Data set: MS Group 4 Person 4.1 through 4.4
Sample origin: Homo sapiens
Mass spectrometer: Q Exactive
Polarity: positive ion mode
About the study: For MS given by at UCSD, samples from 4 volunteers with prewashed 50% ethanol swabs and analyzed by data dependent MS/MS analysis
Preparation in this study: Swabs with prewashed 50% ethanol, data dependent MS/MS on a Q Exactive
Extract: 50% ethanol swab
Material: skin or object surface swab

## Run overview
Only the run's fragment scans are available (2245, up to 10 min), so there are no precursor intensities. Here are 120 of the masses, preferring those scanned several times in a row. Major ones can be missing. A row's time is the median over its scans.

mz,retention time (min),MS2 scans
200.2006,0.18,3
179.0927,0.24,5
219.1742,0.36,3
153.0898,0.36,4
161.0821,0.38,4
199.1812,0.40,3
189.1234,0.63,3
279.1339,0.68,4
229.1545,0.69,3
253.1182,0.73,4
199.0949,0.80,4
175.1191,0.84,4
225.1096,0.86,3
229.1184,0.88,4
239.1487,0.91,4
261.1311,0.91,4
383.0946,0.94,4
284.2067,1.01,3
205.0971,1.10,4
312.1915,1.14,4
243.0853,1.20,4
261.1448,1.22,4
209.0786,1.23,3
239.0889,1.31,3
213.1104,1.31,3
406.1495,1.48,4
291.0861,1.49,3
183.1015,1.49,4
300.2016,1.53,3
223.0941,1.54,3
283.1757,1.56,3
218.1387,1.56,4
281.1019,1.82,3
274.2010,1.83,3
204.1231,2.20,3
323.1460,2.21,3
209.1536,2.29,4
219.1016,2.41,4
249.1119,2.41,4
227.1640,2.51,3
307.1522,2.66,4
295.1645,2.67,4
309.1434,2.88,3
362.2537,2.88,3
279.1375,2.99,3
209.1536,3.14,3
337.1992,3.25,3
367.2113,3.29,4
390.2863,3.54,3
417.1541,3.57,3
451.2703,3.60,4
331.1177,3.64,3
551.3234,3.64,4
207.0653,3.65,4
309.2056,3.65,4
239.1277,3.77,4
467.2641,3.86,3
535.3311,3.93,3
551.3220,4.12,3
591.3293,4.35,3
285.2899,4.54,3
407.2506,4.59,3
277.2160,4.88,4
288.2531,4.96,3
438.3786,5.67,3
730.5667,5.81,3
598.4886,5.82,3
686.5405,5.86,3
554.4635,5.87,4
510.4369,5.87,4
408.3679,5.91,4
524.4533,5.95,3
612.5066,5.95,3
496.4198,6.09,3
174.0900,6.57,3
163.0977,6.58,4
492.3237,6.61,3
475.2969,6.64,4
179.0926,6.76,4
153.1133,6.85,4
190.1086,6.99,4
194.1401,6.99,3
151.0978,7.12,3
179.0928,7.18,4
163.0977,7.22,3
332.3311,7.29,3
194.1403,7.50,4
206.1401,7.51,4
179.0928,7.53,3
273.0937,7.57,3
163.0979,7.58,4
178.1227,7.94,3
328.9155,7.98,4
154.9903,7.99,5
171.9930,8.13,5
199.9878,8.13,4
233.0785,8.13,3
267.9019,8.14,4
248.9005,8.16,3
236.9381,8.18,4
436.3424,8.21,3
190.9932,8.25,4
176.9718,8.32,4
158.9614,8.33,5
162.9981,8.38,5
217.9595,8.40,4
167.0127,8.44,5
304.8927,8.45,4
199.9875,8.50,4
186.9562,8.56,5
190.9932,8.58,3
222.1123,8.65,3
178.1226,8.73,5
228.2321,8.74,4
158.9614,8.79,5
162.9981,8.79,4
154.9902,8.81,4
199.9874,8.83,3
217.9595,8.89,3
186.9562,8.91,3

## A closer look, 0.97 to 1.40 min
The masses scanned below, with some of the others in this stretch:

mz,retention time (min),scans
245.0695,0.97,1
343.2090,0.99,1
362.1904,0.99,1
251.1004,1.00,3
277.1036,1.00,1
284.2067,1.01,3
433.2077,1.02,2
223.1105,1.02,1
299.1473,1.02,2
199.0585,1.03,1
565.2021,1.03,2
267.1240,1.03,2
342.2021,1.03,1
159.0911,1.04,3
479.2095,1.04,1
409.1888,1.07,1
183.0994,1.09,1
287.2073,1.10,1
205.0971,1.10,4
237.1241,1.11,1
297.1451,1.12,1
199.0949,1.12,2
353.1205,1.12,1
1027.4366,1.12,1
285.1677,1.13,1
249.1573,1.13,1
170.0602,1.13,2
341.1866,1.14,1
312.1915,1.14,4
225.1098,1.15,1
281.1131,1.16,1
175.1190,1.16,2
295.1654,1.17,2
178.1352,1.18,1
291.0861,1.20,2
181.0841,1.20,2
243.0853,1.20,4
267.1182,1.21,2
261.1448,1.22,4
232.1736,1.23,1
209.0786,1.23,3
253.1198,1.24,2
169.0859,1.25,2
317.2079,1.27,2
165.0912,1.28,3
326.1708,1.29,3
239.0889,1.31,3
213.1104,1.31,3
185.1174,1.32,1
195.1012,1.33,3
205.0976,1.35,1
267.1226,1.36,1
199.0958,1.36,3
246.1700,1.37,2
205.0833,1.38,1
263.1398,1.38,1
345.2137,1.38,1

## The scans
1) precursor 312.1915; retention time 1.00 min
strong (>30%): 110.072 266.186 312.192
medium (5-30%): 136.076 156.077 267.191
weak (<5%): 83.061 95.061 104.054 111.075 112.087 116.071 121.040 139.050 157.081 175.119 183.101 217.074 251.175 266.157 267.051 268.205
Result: Level 3: related to the [M+H]+ ion of a known compound, CCCCCC(CC)NC(Cc1cnc[nH]1)C(=O)O, with +CO2 (+43.9898 Da). Ion C15H26N3O4+, neutral C15H25N3O4. The link is tentative.
Peak formulas, by exact mass: 312.192: C15H26N3O4+ (precursor); 266.186: C14H24N3O2+; 156.077: C6H10N3O2+; 139.050: C6H7N2O2+; 112.087: C5H10N3+; 110.072: C5H8N3+; 95.061: C5H7N2+; 83.061: C4H7N2+

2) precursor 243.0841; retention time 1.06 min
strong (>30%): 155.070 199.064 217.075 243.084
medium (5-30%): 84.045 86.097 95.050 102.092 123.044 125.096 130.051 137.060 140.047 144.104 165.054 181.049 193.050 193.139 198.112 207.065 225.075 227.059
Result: By mass alone: 84.045 C4H6NO+. No formula scored well. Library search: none.

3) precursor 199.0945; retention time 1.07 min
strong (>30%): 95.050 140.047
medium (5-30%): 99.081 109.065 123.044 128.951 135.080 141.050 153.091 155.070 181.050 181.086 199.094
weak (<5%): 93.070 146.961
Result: By mass alone: 135.080 C9H11O+, 123.044 C7H7O2+, 99.081 C6H11O+. No formula scored well. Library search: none.

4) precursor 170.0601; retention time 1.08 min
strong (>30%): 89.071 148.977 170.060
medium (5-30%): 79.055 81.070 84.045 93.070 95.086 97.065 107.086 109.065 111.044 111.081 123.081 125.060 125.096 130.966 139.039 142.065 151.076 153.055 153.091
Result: The ion is C11H8NO+. This ion alone may not settle the call. Some main peaks are unassigned, so the spectrum may be mixed.

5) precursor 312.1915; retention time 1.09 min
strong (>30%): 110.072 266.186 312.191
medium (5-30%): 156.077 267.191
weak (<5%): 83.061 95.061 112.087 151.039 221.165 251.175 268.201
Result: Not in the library, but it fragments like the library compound (CCCCCC(C)NC(Cc1cnc[nH]1)C(=O)O) offset by +58.0055 = +C2H2O2. That gives C15H25N3O4 ([M+H]+). The link is tentative.
Peak formulas, by exact mass: 312.191: C15H26N3O4+ (precursor); 268.201: C14H26N3O2+; 266.186: C14H24N3O2+; 156.077: C6H10N3O2+; 112.087: C5H10N3+; 110.072: C5H8N3+; 95.061: C5H7N2+; 83.061: C4H7N2+

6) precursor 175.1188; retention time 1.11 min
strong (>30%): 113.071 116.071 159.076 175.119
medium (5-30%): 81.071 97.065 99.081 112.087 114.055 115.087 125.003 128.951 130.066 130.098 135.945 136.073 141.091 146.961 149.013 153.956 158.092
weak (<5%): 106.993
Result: C6H15N4O2+; most likely C6H14N4O2 as [M+H]+. No structure assigned.

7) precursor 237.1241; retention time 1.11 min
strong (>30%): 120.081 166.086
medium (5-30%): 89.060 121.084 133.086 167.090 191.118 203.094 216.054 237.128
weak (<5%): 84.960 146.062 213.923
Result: C12H17N2O3+; most likely C12H16N2O3 as [M+H]+. No structure assigned. (p = 0.90). Likely class: Carboxylic acids and derivatives. A better scan would help confirm this.
Possible structures for C12H16N2O3 [M+H]+ (probability): 16% 2-[[2-(methylamino)acetyl]amino]-3-phenylpropanoic acid, CNCC(=O)NC(Cc1ccccc1)C(=O)O (in silico); 3% beta-Ala-Phe, NCCC(=O)NC(Cc1ccccc1)C(=O)O; 81% something else
Peak formulas, by exact mass: 191.118: C11H15N2O+; 166.086: C9H12NO2+; 120.081: C8H10N+

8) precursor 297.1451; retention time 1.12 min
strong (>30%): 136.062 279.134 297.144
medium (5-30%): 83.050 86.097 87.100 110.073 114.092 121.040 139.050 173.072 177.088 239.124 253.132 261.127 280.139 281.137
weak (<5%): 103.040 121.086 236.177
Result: Mass differences fit H2O to 279.134. By mass alone: 139.050 C6H7N2O2+, 136.062 C5H6N5+, 114.092 C6H12NO+, 86.097 C5H12N+, 83.050 C5H7O+. Possible markers: 136.062 (protonated adenine), 86.097 (leucine or isoleucine immonium). No formula scored well. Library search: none.

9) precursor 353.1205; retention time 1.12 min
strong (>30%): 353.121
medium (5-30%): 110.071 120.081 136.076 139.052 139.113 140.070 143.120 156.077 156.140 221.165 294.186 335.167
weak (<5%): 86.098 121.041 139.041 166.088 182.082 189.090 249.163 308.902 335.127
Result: By mass alone: 156.077 C6H10N3O2+, 136.076 C8H10NO+, 120.081 C8H10N+, 110.071 C5H8N3+. Possible markers: 136.076 (tyrosine immonium), 120.081 (phenylalanine immonium), 110.071 (histidine immonium). No formula scored well. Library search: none.

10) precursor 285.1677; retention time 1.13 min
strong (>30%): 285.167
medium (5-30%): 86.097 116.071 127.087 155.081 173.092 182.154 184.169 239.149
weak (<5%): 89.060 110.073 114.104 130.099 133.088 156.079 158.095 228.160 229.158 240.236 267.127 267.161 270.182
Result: By mass alone: 127.087 C6H11N2O+, 89.060 C4H9O2+, 86.097 C5H12N+. Possible markers: 89.060 (polyethylene glycol unit), 86.097 (leucine or isoleucine immonium). No formula scored well. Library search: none.

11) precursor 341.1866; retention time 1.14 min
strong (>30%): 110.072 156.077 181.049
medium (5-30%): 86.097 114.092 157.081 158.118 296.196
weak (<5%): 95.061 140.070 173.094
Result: By mass alone: 158.118 C8H16NO2+, 114.092 C6H12NO+, 86.097 C5H12N+. Possible markers: 86.097 (leucine or isoleucine immonium). No formula scored well. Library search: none.

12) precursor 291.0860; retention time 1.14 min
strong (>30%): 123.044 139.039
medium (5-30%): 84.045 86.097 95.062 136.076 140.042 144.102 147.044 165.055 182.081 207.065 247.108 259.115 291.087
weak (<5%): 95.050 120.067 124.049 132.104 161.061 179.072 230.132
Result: [M+H]+ of C15H14O6, probably epicatechin, Oc1cc(O)c2c(c1)OC(c1ccc(O)c(O)c1)C(O)C2. (p = 0.79). Likely class: Flavonoids.
Possible structures for C15H14O6 [M+H]+ (probability): 79% epicatechin, Oc1cc(O)c2c(c1)OC(c1ccc(O)c(O)c1)C(O)C2; 3% Oc1cc(O)c(CC2OC2c2ccc(O)c(O)c2)c(O)c1; 18% something else
Peak formulas, by exact mass: 291.087: C15H15O6+ (precursor); 207.065: C11H11O4+; 165.055: C9H9O3+; 147.044: C9H7O2+; 139.039: C7H7O3+; 123.044: C7H7O2+

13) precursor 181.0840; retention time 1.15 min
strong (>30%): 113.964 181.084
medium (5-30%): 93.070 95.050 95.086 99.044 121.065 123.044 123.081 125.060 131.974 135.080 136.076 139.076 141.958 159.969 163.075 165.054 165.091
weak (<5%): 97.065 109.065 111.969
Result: Best ion formula, uncertain: C8H14NaO3+. This spectrum alone may not be enough to confirm it.

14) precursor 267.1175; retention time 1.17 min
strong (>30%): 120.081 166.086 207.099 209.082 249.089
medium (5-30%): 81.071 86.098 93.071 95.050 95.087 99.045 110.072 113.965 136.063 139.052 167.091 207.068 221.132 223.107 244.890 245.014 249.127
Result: By mass alone: 120.081 C8H10N+. Possible markers: 120.081 (phenylalanine immonium). No formula scored well. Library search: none.

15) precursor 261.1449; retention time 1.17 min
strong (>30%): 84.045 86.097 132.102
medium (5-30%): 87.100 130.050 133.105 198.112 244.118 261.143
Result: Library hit: gamma-Glutamylleucine; C11H20N2O5; [M+H]+; CC(C)CC(N=C(O)CCC(N)C(=O)O)C(=O)O. Isomers are not excluded. Compound class: Organic acids and derivatives > Carboxylic acids and derivatives.
Peak formulas, by exact mass: 261.143: C11H21N2O5+ (precursor); 244.118: C11H18NO5+; 198.112: C10H16NO3+; 132.102: C6H14NO2+; 130.050: C5H8NO3+; 86.097: C5H12N+; 84.045: C4H6NO+

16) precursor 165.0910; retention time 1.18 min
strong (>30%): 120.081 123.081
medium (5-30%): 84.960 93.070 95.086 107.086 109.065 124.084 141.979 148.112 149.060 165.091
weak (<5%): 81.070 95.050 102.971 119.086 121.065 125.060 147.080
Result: Mass differences fit C2H2O to 123.081. By mass alone: 123.081 C8H11O+, 120.081 C8H10N+, 109.065 C7H9O+, 107.086 C8H11+, 95.086 C7H11+, 93.070 C7H9+. Possible markers: 120.081 (phenylalanine immonium). No formula scored well. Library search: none.

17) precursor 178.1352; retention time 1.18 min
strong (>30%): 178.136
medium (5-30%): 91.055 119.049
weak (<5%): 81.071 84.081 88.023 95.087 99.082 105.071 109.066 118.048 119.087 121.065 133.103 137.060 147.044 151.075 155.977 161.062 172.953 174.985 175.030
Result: By mass alone: 121.065 C8H9O+, 91.055 C7H7+, 84.081 C5H10N+, 81.071 C6H9+. Possible markers: 91.055 (benzyl or tropylium), 84.081 (lysine or pipecolate immonium). No formula scored well. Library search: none.

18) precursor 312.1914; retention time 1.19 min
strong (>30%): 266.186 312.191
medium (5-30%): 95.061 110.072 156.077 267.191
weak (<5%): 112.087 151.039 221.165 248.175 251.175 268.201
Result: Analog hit: a known compound | O=C(O)C(Cc1cnc[nH]1)NC1CCCC1 | [M+H]+ | delta +88.0524 | +C4H8O2. So [M+H]+ of C15H25N3O4. The scaffold is a hypothesis.
Peak formulas, by exact mass: 312.191: C15H26N3O4+ (precursor); 268.201: C14H26N3O2+; 266.186: C14H24N3O2+; 156.077: C6H10N3O2+; 112.087: C5H10N3+; 110.072: C5H8N3+; 95.061: C5H7N2+

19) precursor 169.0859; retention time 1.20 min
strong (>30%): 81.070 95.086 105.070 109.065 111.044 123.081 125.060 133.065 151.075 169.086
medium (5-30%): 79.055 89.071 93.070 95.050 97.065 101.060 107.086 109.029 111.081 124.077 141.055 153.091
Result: The ion is C9H13O3+. (p = 1.00).
Peak formulas, by exact mass: 169.086: C9H13O3+ (precursor); 151.075: C9H11O2+; 141.055: C7H9O3+; 133.065: C9H9O+; 125.060: C7H9O2+; 123.081: C8H11O+; 111.081: C7H11O+; 111.044: C6H7O2+; 109.065: C7H9O+; 109.029: C6H5O2+; 107.086: C8H11+; 105.070: C8H9+; 101.060: C5H9O2+; 97.065: C6H9O+; 95.086: C7H11+; 95.050: C6H7O+; 93.070: C7H9+; 81.070: C6H9+; 79.055: C6H7+

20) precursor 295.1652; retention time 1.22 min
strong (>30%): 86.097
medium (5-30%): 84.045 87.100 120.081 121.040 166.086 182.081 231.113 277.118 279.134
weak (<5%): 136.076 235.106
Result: [M+H]+ of C15H22N2O4; a weak lead is H-Leu-Tyr-OH, CC(C)CC(N)C(=O)NC(Cc1ccc(O)cc1)C(=O)O or something close to it. (p = 0.54). Likely class: Carboxylic acids and derivatives.
Peak formulas, by exact mass: 279.134: C14H19N2O4+; 231.113: C13H15N2O2+; 182.081: C9H12NO3+; 166.086: C9H12NO2+; 136.076: C8H10NO+; 121.040: C6H5N2O+; 120.081: C8H10N+; 86.097: C5H12N+; 84.045: C4H6NO+

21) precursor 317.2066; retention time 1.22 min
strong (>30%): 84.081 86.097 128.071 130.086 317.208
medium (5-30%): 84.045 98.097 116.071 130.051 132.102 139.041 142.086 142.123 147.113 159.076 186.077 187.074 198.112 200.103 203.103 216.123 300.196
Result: C15H29N2O5+; most likely C15H28N2O5 as [M+H]+. No structure assigned. (p = 0.86). Likely class: Carboxylic acids and derivatives.
Possible structures for C15H28N2O5 [M+H]+ (probability): 17% 9-[[(5S)-5-amino-5-carboxypentyl]amino]-9-oxononanoic acid, NC(CCCCNC(=O)CCCCCCCC(=O)O)C(=O)O; 11% 9-[[(1S)-5-amino-1-carboxypentyl]amino]-9-oxononanoic acid, NCCCCC(NC(=O)CCCCCCCC(=O)O)C(=O)O (in silico); 72% something else
Peak formulas, by exact mass: 317.208: C15H29N2O5+ (precursor); 216.123: C10H18NO4+; 203.103: C8H15N2O4+; 198.112: C10H16NO3+; 186.077: C8H12NO4+; 159.076: C6H11N2O3+; 147.113: C6H15N2O2+; 142.123: C8H16NO+; 142.086: C7H12NO2+; 132.102: C6H14NO2+; 130.086: C6H12NO2+; 128.071: C6H10NO2+; 116.071: C5H10NO2+; 98.097: C6H12N+; 86.097: C5H12N+; 84.081: C5H10N+; 84.045: C4H6NO+

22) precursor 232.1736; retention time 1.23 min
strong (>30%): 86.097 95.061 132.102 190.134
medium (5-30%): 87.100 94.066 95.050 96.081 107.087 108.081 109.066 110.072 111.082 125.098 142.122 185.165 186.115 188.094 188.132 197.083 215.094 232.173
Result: C11H23N2O3+; most likely C11H22N2O3 as [M+H]+. No structure assigned. (p = 0.88) Likely class: Carboxylic acids and derivatives. What was isolated is the M+1 isotope of that ion.

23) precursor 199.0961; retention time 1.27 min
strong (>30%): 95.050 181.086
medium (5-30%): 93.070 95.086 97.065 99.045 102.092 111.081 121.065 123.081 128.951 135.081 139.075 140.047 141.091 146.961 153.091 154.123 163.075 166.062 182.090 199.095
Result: C10H15O4+; most likely C10H14O4 as [M+H]+. No structure assigned. (p = 0.93).
Peak formulas, by exact mass: 199.095: C10H15O4+ (precursor); 181.086: C10H13O3+; 163.075: C10H11O2+; 153.091: C9H13O2+; 141.091: C8H13O2+; 140.047: C7H8O3+•; 139.075: C8H11O2+; 135.081: C9H11O+; 123.081: C8H11O+; 121.065: C8H9O+; 111.081: C7H11O+; 99.045: C5H7O2+; 97.065: C6H9O+; 95.086: C7H11+; 95.050: C6H7O+; 93.070: C7H9+

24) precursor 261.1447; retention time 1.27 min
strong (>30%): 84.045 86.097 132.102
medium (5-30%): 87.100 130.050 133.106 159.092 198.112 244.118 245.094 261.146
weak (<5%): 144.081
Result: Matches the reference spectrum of gamma-Glutamylleucine. Formula C11H20N2O5, ion [M+H]+, structure CC(C)CC(N=C(O)CCC(N)C(=O)O)C(=O)O. Regioisomers cannot be ruled out by MS2. (Organic acids and derivatives > Carboxylic acids and derivatives).
Peak formulas, by exact mass: 261.146: C11H21N2O5+ (precursor); 244.118: C11H18NO5+; 198.112: C10H16NO3+; 132.102: C6H14NO2+; 130.050: C5H8NO3+; 86.097: C5H12N+; 84.045: C4H6NO+

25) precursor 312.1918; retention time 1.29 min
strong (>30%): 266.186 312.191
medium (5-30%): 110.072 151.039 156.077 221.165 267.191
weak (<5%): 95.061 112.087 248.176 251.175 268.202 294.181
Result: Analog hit: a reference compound | CCCCCC(C)NC(Cc1cnc[nH]1)C(=O)O | [M+H]+ | delta +58.0055 | +C2H2O2. Ion C15H26N3O4+, neutral C15H25N3O4. The scaffold is a hypothesis.
Peak formulas, by exact mass: 312.191: C15H26N3O4+ (precursor); 294.181: C15H24N3O3+; 268.202: C14H26N3O2+; 266.186: C14H24N3O2+; 156.077: C6H10N3O2+; 112.087: C5H10N3+; 110.072: C5H8N3+; 95.061: C5H7N2+

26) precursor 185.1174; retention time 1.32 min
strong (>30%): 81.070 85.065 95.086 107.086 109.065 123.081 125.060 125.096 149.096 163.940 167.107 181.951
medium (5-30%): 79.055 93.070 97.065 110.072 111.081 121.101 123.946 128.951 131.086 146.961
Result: The ion is C10H17O3+. (p = 0.99).
Peak formulas, by exact mass: 167.107: C10H15O2+; 149.096: C10H13O+; 131.086: C10H11+; 125.096: C8H13O+; 125.060: C7H9O2+; 123.081: C8H11O+; 121.101: C9H13+; 111.081: C7H11O+; 109.065: C7H9O+; 107.086: C8H11+; 97.065: C6H9O+; 95.086: C7H11+; 93.070: C7H9+; 85.065: C5H9O+; 81.070: C6H9+; 79.055: C6H7+

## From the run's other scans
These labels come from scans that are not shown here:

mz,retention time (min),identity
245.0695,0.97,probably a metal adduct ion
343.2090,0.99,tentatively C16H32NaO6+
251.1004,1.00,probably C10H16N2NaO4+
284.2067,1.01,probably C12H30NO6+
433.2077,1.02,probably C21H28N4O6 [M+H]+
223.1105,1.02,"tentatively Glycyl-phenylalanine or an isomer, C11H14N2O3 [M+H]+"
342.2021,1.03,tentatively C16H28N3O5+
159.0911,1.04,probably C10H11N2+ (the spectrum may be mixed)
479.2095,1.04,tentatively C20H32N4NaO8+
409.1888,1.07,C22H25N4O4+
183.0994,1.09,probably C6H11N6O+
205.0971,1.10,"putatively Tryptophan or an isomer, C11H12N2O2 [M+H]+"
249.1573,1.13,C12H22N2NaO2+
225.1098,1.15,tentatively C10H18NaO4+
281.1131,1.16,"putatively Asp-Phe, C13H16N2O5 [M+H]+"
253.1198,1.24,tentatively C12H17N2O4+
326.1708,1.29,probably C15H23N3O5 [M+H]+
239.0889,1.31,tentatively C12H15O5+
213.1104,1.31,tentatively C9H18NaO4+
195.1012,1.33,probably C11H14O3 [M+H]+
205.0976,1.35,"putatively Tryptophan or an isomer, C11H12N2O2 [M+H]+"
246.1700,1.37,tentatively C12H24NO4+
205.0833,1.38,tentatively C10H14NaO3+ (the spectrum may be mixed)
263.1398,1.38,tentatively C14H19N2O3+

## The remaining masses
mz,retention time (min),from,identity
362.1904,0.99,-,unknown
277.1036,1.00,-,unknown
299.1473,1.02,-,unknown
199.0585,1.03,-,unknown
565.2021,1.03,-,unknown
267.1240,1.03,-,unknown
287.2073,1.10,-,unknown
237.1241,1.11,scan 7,probably C12H16N2O3 [M+H]+
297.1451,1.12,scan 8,unknown
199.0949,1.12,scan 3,unknown
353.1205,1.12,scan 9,unknown
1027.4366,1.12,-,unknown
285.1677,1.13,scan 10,unknown
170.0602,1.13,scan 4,probably C11H8NO+ (the spectrum may be mixed)
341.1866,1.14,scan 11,unknown
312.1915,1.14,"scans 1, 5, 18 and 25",probably C15H25N3O4 [M+H]+
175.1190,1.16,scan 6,probably C6H14N4O2 [M+H]+
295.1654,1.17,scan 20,"tentatively H-Leu-Tyr-OH or an isomer, C15H22N2O4 [M+H]+"
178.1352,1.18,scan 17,unknown
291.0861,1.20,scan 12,"likely epicatechin, C15H14O6 [M+H]+"
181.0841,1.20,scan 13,tentatively C8H14NaO3+
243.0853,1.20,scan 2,unknown
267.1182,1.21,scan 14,unknown
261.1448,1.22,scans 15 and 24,"putatively gamma-Glutamylleucine or an isomer, C11H20N2O5 [M+H]+"
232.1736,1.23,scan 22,perhaps an isotope peak of C11H23N2O3+
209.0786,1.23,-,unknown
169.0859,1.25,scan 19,C9H13O3+
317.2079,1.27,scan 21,probably C15H28N2O5 [M+H]+
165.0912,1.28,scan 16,unknown
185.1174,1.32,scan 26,C10H17O3+
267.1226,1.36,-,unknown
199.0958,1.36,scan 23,probably C10H14O4 [M+H]+
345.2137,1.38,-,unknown